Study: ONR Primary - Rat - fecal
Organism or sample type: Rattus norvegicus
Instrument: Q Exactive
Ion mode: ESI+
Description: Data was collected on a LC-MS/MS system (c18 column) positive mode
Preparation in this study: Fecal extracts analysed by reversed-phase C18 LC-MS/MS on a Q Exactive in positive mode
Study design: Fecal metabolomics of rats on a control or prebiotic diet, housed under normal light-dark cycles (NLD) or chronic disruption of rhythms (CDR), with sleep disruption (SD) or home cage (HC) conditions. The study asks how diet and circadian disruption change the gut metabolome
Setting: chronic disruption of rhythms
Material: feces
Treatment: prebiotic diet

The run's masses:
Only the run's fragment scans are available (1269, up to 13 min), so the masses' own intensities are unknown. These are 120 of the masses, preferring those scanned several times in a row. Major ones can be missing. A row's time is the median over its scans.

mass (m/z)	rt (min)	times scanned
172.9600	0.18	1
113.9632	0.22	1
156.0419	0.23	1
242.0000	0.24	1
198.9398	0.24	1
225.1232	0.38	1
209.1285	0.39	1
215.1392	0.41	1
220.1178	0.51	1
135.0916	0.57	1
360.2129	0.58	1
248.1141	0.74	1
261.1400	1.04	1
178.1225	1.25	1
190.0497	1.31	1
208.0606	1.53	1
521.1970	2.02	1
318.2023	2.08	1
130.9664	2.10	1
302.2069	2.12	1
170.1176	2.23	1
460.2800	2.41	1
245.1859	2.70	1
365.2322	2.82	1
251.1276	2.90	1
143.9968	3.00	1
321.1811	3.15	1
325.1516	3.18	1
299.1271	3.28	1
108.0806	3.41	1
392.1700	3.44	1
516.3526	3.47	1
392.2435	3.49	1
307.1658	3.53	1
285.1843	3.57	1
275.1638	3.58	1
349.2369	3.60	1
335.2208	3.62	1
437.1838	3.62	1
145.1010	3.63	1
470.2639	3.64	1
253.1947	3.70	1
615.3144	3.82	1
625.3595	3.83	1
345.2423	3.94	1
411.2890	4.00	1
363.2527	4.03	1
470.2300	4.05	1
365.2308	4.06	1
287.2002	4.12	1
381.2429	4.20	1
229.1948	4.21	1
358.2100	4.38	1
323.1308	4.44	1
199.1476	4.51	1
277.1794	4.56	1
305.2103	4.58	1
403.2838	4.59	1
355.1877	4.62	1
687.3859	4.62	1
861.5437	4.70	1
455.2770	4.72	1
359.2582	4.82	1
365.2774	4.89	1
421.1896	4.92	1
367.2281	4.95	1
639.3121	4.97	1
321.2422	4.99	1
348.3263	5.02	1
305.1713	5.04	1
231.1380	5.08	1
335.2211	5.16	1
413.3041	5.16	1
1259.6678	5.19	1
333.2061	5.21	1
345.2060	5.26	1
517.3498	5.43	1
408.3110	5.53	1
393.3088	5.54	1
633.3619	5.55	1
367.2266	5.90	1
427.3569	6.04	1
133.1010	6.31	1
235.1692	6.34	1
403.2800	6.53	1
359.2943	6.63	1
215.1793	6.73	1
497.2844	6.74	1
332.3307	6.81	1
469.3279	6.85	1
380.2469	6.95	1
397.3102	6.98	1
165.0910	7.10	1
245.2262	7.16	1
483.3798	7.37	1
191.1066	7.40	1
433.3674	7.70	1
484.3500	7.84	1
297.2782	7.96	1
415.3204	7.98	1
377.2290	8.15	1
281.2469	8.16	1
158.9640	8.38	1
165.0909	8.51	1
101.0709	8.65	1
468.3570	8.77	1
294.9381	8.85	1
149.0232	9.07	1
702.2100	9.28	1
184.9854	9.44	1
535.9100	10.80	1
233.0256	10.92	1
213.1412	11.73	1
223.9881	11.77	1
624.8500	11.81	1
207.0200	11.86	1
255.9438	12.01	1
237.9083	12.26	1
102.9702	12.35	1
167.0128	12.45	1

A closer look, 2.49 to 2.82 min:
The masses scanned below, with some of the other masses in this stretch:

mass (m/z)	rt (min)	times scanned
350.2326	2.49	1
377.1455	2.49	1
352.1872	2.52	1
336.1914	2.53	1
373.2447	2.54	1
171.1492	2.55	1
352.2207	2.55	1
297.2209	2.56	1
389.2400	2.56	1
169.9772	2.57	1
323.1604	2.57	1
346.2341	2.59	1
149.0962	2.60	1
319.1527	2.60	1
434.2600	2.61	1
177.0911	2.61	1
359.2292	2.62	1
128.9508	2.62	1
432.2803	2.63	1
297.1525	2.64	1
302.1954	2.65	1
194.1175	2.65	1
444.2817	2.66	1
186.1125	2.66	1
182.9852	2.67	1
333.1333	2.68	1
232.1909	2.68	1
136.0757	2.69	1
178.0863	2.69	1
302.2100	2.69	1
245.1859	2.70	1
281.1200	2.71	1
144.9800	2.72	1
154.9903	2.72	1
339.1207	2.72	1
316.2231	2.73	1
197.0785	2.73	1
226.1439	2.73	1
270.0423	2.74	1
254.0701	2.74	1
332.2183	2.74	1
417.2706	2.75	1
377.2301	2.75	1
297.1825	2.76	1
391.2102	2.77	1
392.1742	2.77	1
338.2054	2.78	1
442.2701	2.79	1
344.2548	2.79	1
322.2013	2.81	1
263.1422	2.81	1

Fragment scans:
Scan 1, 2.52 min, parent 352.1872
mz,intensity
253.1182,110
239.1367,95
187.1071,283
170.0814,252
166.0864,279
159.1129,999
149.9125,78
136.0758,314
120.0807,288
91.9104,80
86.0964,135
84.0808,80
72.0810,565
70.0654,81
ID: Tentatively Val-Ser-Phe, CC(C)C(N)C(=O)NC(CO)C(=O)NC(Cc1ccccc1)C(=O)O or a related isomer (C17H25N3O5, [M+H]+). (p = 0.67).
Peak assignments:
253.1182 C12H17N2O4+ (C5H9NO lost)
187.1071 C8H15N2O3+
170.0814 C8H12NO3+
166.0864 C9H12NO2+
159.1129 C7H15N2O2+
136.0758 C8H10NO+
120.0807 C8H10N+
86.0964 C5H12N+
84.0808 C5H10N+
72.0810 C4H10N+
70.0654 C4H8N+

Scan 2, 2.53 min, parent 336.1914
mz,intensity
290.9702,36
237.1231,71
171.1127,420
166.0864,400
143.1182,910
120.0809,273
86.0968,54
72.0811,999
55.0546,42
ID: Tentatively Ala-Val-Phe, CC(N)C(=O)NC(C(=O)NC(Cc1ccccc1)C(=O)O)C(C)C or a related isomer (C17H25N3O4, [M+H]+). (p = 0.53).
Structure candidates for C17H25N3O4 [M+H]+, most likely first:
0.25 Ala-Val-Phe, CC(N)C(=O)NC(C(=O)NC(Cc1ccccc1)C(=O)O)C(C)C
0.07 Val-Ala-Phe, CC(NC(=O)C(N)C(C)C)C(=O)NC(Cc1ccccc1)C(=O)O
0.68 none of these
Peak assignments:
237.1231 C12H17N2O3+ (C5H9NO lost)
171.1127 C8H15N2O2+
166.0864 C9H12NO2+
143.1182 C7H15N2O+
120.0809 C8H10N+
86.0968 C5H12N+
72.0811 C4H10N+
55.0546 C4H7+

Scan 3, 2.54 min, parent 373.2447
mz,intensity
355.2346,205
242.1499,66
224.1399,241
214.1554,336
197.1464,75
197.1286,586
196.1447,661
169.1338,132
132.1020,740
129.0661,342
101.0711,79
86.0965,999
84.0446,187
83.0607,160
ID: Ion C17H33N4O5+, likely [M+H]+ of C17H32N4O5; structure open. (p = 0.98).
Structure candidates for C17H32N4O5 [M+H]+, most likely first:
0.08 Gln-Ile-Leu, CCC(C)C(NC(=O)C(N)CCC(N)=O)C(=O)NC(CC(C)C)C(=O)O
0.05 Gln-Leu-Ile, CCC(C)C(NC(=O)C(CC(C)C)NC(=O)C(N)CCC(N)=O)C(=O)O
0.05 Gln-Leu-Leu, CC(C)CC(NC(=O)C(CC(C)C)NC(=O)C(N)CCC(N)=O)C(=O)O
0.82 none of these
Peak assignments:
355.2346 C17H31N4O4+ (H2O lost)
242.1499 C11H20N3O3+
224.1399 C11H18N3O2+
214.1554 C10H20N3O2+
197.1286 C10H17N2O2+
196.1447 C10H18N3O+
169.1338 C9H17N2O+
132.1020 C6H14NO2+
129.0661 C5H9N2O2+
101.0711 C4H9N2O+
86.0965 C5H12N+
84.0446 C4H6NO+
83.0607 C4H7N2+

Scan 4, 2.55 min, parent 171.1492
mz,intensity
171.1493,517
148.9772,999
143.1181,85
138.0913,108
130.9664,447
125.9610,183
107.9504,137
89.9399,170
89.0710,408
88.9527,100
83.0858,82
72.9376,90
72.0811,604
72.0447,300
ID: Best ion formula, uncertain: C9H19N2O+. Some main peaks are unassigned, so the spectrum may be mixed.

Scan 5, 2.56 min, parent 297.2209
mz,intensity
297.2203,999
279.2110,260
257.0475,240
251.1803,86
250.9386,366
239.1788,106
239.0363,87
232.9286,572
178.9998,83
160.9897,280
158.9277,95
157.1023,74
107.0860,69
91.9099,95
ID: Best ion formula, uncertain: C21H29O+. A better scan would help confirm this. Some main peaks are unassigned, so the spectrum may be mixed.

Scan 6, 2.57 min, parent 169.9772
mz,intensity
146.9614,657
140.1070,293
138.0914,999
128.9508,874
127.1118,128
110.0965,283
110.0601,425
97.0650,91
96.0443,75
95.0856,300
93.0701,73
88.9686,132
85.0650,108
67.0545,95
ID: Likely iron adduct ion: FeC4H6N2O2+. (p = 0.91)

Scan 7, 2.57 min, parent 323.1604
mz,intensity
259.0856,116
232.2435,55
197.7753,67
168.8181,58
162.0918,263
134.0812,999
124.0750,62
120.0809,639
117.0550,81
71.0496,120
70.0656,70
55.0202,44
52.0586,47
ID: Best ion formula, uncertain: C16H23N2O5+. (p = 0.66).
Peak assignments:
162.0918 C10H12NO+
134.0812 C5H12NO3+
124.0750 C7H10NO+
120.0809 C8H10N+
117.0550 C5H9O3+
71.0496 C4H7O+
70.0656 C4H8N+

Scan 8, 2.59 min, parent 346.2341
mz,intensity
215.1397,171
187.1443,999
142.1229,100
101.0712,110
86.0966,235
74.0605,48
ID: Tentatively Thr-Ile-Leu, CCC(C)C(NC(=O)C(N)C(C)O)C(=O)NC(CC(C)C)C(=O)O or a related isomer (C16H31N3O5, [M+H]+). (p = 0.51). Class: Polypeptides.
Structure candidates for C16H31N3O5 [M+H]+, most likely first:
0.09 Thr-Ile-Leu, CCC(C)C(NC(=O)C(N)C(C)O)C(=O)NC(CC(C)C)C(=O)O
0.05 Thr-Ile-Ile, CCC(C)C(NC(=O)C(NC(=O)C(N)C(C)O)C(C)CC)C(=O)O
0.05 Thr-Leu-Leu, CC(C)CC(NC(=O)C(CC(C)C)NC(=O)C(N)C(C)O)C(=O)O
0.04 Thr-Leu-Ile, CCC(C)C(NC(=O)C(CC(C)C)NC(=O)C(N)C(C)O)C(=O)O
0.77 none of these
Peak assignments:
215.1397 C10H19N2O3+
187.1443 C9H19N2O2+
142.1229 C8H16NO+
101.0712 C4H9N2O+
86.0966 C5H12N+
74.0605 C3H8NO+

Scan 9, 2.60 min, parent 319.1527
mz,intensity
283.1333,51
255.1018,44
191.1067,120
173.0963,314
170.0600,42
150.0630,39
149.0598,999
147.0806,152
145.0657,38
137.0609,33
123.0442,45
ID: Best ion formula, uncertain: C18H23O5+. (p = 0.70).
Peak assignments:
283.1333 C18H19O3+ (2 H2O lost)
255.1018 C16H15O3+
191.1067 C12H15O2+
173.0963 C12H13O+
149.0598 C9H9O2+
147.0806 C10H11O+
123.0442 C7H7O2+

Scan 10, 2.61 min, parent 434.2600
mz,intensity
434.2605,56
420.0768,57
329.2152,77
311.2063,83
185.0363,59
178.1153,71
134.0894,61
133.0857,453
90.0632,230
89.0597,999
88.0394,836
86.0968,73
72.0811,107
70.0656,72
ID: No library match. No confident formula. Low-mass fragments fit 89.0597 C4H9O2+, 88.0394 C3H6NO2+, 86.0968 C5H12N+, 72.0811 C4H10N+, 70.0656 C4H8N+. Possible markers: 89.0597 (polyethylene glycol unit).

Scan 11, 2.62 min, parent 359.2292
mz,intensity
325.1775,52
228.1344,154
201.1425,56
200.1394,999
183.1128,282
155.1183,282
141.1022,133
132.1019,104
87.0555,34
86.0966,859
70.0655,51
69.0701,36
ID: Tentatively Asn-Leu-Ile, CCC(C)C(NC(=O)C(CC(C)C)NC(=O)C(N)CC(N)=O)C(=O)O or a related isomer (C16H30N4O5, [M+H]+). (p = 0.52). Class: Polypeptides.
Peak assignments:
228.1344 C10H18N3O3+
200.1394 C9H18N3O2+
183.1128 C9H15N2O2+
155.1183 C8H15N2O+
141.1022 C7H13N2O+
132.1019 C6H14NO2+
86.0966 C5H12N+
70.0655 C4H8N+

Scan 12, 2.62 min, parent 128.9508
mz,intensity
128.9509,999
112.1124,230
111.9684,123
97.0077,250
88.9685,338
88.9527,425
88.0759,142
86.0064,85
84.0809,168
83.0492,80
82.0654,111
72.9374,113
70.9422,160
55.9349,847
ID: Likely inorganic or metal-containing ion. (p = 0.80)

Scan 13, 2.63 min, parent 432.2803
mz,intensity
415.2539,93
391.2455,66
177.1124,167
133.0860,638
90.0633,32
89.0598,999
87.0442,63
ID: [M+NH4]+ of C18H38O10, probably Nonaethylene glycol, OCCOCCOCCOCCOCCOCCOCCOCCOCCO. (p = 0.88). Class: Organooxygen compounds.
Structure candidates for C18H38O10 [M+NH4]+, most likely first:
0.88 Nonaethylene glycol, OCCOCCOCCOCCOCCOCCOCCOCCOCCO
0.12 none of these
Peak assignments:
415.2539 C18H39O10+ (NH3 lost)
177.1124 C8H17O4+ (piece *CCOCCOCCOCCO)
133.0860 C6H13O3+ (piece *CCOCCOCCO)
89.0598 C4H9O2+ (piece *CCOCCO)
87.0442 C4H7O2+

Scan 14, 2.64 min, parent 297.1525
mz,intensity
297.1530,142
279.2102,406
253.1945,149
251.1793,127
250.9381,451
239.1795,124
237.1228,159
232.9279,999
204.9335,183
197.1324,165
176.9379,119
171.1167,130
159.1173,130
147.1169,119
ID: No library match. No confident formula. Low-mass fragments fit 159.1173 C12H15+, 147.1169 C11H15+.

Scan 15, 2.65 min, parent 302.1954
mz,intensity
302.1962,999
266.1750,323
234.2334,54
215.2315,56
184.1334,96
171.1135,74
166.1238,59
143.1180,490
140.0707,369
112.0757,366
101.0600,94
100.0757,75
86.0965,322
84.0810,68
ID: Best ion formula, uncertain: C15H28NO5+. A better scan would help confirm this. (p = 0.73).
Peak assignments:
302.1962 precursor
266.1750 C15H24NO3+ (2 H2O lost)
184.1334 C10H18NO2+
140.0707 C7H10NO2+
112.0757 C6H10NO+
101.0600 C5H9O2+
100.0757 C5H10NO+
86.0965 C5H12N+
84.0810 C5H10N+

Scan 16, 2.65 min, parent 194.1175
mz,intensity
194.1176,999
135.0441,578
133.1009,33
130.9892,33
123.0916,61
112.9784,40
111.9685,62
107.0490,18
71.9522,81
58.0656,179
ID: Ion C11H16NO2+, likely [M]+ of C11H16NO2; structure open. (p = 0.79).
Structure candidates for C11H16NO2 [M]+, most likely first:
0.48 (4-carboxyphenyl)methyl-trimethylazanium, C[N+](C)(C)Cc1ccc(C(=O)O)cc1
0.03 (3-carboxyphenyl)methyl-trimethylazanium, C[N+](C)(C)Cc1cccc(C(=O)O)c1
0.49 none of these
Peak assignments:
194.1176 precursor
135.0441 C8H7O2+ (C3H9N lost)
133.1009 C10H13+ (CH3NO2 lost)
58.0656 C3H8N+

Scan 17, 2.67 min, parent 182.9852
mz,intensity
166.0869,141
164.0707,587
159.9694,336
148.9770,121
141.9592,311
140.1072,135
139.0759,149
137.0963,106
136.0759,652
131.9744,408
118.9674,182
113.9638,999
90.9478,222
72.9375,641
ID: Likely iron adduct ion: FeC5H7N2O2+. A better scan would help confirm this. (p = 0.92)

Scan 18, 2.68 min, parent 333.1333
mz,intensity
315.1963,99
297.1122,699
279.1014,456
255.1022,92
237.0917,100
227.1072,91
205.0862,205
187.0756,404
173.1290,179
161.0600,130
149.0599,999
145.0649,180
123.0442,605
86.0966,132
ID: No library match. No confident formula. Losses from the precursor: 2 H2O to 297.1122, 3 H2O to 279.1014, C6H10O4 to 187.0756. Low-mass fragments fit 173.1290 C8H17N2O2+, 123.0442 C7H7O2+, 86.0966 C5H12N+.

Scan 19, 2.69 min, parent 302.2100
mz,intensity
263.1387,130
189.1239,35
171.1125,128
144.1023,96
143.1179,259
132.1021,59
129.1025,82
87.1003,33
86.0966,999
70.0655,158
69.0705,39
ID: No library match. Candidate ion formulas, none certain: C19H28NO2+ 0.15. Low-mass fragments fit 144.1023 C7H14NO2+, 132.1021 C6H14NO2+, 86.0966 C5H12N+, 70.0655 C4H8N+. Possible markers: 86.0966 (leucine or isoleucine immonium), 70.0655 (proline immonium).

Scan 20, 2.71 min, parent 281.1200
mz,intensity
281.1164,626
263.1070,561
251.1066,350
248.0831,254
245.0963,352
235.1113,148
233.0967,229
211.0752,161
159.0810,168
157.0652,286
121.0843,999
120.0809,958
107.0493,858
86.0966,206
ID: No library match. No confident formula. Low-mass fragments fit 107.0493 C7H7O+.

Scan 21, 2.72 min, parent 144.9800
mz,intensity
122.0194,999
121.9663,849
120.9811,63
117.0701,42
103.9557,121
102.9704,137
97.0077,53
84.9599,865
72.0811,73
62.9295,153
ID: Likely inorganic or metal-containing ion. (p = 0.80)

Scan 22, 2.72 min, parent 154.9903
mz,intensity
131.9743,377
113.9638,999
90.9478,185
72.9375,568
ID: Likely inorganic or metal-containing ion. (p = 0.80)

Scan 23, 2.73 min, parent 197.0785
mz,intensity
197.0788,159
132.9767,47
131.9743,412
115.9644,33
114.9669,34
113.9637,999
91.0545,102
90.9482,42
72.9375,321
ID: Likely inorganic or metal-containing ion. (p = 0.80)

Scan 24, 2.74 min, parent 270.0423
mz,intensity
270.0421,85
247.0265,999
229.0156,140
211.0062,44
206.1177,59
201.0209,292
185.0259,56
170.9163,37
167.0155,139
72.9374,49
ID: Likely iron adduct ion: FeC10H16NO4+. (p = 0.66)

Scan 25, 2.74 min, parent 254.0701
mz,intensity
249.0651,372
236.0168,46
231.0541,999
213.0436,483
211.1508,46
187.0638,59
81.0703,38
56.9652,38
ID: Likely metal adduct ion. (p = 0.73)

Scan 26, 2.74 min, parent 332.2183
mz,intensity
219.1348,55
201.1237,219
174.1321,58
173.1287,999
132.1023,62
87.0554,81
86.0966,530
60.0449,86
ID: Ion C15H30N3O5+, likely [M+H]+ of C15H29N3O5; structure open. (p = 0.99). Class: Carboxylic acids and derivatives.
Structure candidates for C15H29N3O5 [M+H]+, most likely first:
0.16 Ser-Ile-Ile, CCC(C)C(NC(=O)C(NC(=O)C(N)CO)C(C)CC)C(=O)O
0.10 Ser-Ile-Leu, CCC(C)C(NC(=O)C(N)CO)C(=O)NC(CC(C)C)C(=O)O
0.04 Ser-Leu-Leu, CC(C)CC(NC(=O)C(CC(C)C)NC(=O)C(N)CO)C(=O)O
0.04 Ser-Leu-Ile, CCC(C)C(NC(=O)C(CC(C)C)NC(=O)C(N)CO)C(=O)O
0.66 none of these
Peak assignments:
219.1348 C9H19N2O4+
201.1237 C9H17N2O3+
173.1287 C8H17N2O2+
132.1023 C6H14NO2+
87.0554 C3H7N2O+
86.0966 C5H12N+
60.0449 C2H6NO+

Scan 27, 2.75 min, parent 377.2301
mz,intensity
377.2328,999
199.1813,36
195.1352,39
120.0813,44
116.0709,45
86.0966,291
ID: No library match. No confident formula. Low-mass fragments fit 120.0813 C8H10N+, 116.0709 C5H10NO2+, 86.0966 C5H12N+. Possible markers: 120.0813 (phenylalanine immonium), 86.0966 (leucine or isoleucine immonium).

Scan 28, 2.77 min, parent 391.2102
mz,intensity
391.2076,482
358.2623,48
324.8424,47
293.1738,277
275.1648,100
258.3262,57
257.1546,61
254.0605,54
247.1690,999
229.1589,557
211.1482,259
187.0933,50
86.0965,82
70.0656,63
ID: Best ion formula, uncertain: C22H31O6+. (p = 0.63).
Peak assignments:
391.2076 precursor
293.1738 C17H25O4+ (C5H6O2 lost)
275.1648 C17H23O3+
257.1546 C17H21O2+
247.1690 C16H23O2+
229.1589 C16H21O+
211.1482 C16H19+

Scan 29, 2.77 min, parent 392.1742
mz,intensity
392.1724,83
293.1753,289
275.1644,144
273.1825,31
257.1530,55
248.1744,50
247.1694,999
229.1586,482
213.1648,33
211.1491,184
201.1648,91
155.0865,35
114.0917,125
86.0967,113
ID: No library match. No confident formula. Low-mass fragments fit 114.0917 C6H12NO+, 86.0967 C5H12N+.

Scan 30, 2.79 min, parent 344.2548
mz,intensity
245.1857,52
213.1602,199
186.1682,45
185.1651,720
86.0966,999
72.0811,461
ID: Ion C17H34N3O4+, likely [M+H]+ of C17H33N3O4; structure open. (p = 0.99). Class: Polypeptides.
Structure candidates for C17H33N3O4 [M+H]+, most likely first:
0.06 Val-Ile-Ile, CCC(C)C(NC(=O)C(NC(=O)C(N)C(C)C)C(C)CC)C(=O)O
0.04 Val-Ile-Leu, CCC(C)C(NC(=O)C(N)C(C)C)C(=O)NC(CC(C)C)C(=O)O
0.03 Val-Leu-Ile, CCC(C)C(NC(=O)C(CC(C)C)NC(=O)C(N)C(C)C)C(=O)O
0.87 none of these
Peak assignments:
245.1857 C12H25N2O3+ (C5H9NO lost)
213.1602 C11H21N2O2+
185.1651 C10H21N2O+
86.0966 C5H12N+
72.0811 C4H10N+

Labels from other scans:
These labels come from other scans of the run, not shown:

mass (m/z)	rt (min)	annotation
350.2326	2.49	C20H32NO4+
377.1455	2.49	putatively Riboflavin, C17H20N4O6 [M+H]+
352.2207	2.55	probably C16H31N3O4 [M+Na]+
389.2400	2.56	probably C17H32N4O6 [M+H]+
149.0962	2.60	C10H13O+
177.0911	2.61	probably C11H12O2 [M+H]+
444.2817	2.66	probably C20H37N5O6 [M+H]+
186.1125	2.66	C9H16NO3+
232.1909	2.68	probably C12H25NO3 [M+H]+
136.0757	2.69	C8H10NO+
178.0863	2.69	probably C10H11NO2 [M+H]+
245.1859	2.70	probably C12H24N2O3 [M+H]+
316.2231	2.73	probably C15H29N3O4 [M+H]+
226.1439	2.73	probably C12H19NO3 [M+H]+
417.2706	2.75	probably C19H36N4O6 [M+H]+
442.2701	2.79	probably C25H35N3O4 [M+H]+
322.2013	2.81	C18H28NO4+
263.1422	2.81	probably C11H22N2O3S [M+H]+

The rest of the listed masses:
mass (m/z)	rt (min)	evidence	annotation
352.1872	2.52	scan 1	tentatively Val-Ser-Phe or an isomer, C17H25N3O5 [M+H]+
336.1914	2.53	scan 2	tentatively Ala-Val-Phe or an isomer, C17H25N3O4 [M+H]+
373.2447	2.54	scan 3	probably C17H32N4O5 [M+H]+
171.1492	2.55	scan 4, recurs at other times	tentatively C9H19N2O+ (the spectrum may be mixed) (perhaps background, or a peak's tail)
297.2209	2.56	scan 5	tentatively C21H29O+ (the spectrum may be mixed)
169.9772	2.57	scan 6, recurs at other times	probably an iron adduct ion (perhaps background, or a peak's tail)
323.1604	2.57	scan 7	tentatively C16H23N2O5+
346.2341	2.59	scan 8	tentatively Thr-Ile-Leu or an isomer, C16H31N3O5 [M+H]+
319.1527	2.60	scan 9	tentatively C18H23O5+
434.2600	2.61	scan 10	not assigned
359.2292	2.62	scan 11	tentatively Asn-Leu-Ile or an isomer, C16H30N4O5 [M+H]+
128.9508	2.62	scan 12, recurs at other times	probably an inorganic or metal-containing ion (perhaps background, or a peak's tail)
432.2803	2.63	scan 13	likely Nonaethylene glycol, C18H38O10 [M+NH4]+, usually a lab contaminant
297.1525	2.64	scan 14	not assigned
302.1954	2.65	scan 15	tentatively C15H28NO5+
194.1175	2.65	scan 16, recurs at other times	probably C11H16NO2 [M]+ (perhaps background, or a peak's tail)
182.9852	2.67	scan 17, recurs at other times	probably an iron adduct ion (perhaps background, or a peak's tail)
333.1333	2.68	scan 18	not assigned
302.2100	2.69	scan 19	not assigned
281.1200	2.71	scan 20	not assigned
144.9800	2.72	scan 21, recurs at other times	probably an inorganic or metal-containing ion (perhaps background, or a peak's tail)
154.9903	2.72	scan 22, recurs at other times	probably an inorganic or metal-containing ion (perhaps background, or a peak's tail)
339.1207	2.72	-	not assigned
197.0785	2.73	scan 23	probably an inorganic or metal-containing ion
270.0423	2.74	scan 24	probably an iron adduct ion
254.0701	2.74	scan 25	probably a metal adduct ion
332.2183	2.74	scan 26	probably C15H29N3O5 [M+H]+
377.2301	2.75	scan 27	not assigned
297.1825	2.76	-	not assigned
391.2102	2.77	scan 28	tentatively C22H31O6+
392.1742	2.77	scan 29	not assigned
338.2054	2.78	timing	probably [M+Na]+ of the molecule that gives 316.2231 (C15H29N3O4)
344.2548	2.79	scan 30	probably C17H33N3O4 [M+H]+

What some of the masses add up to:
- At 2.73 min, 2 masses probably come from one molecule, C15H29N3O4: 316.2231 [M+H]+ and 338.2054 [M+Na]+.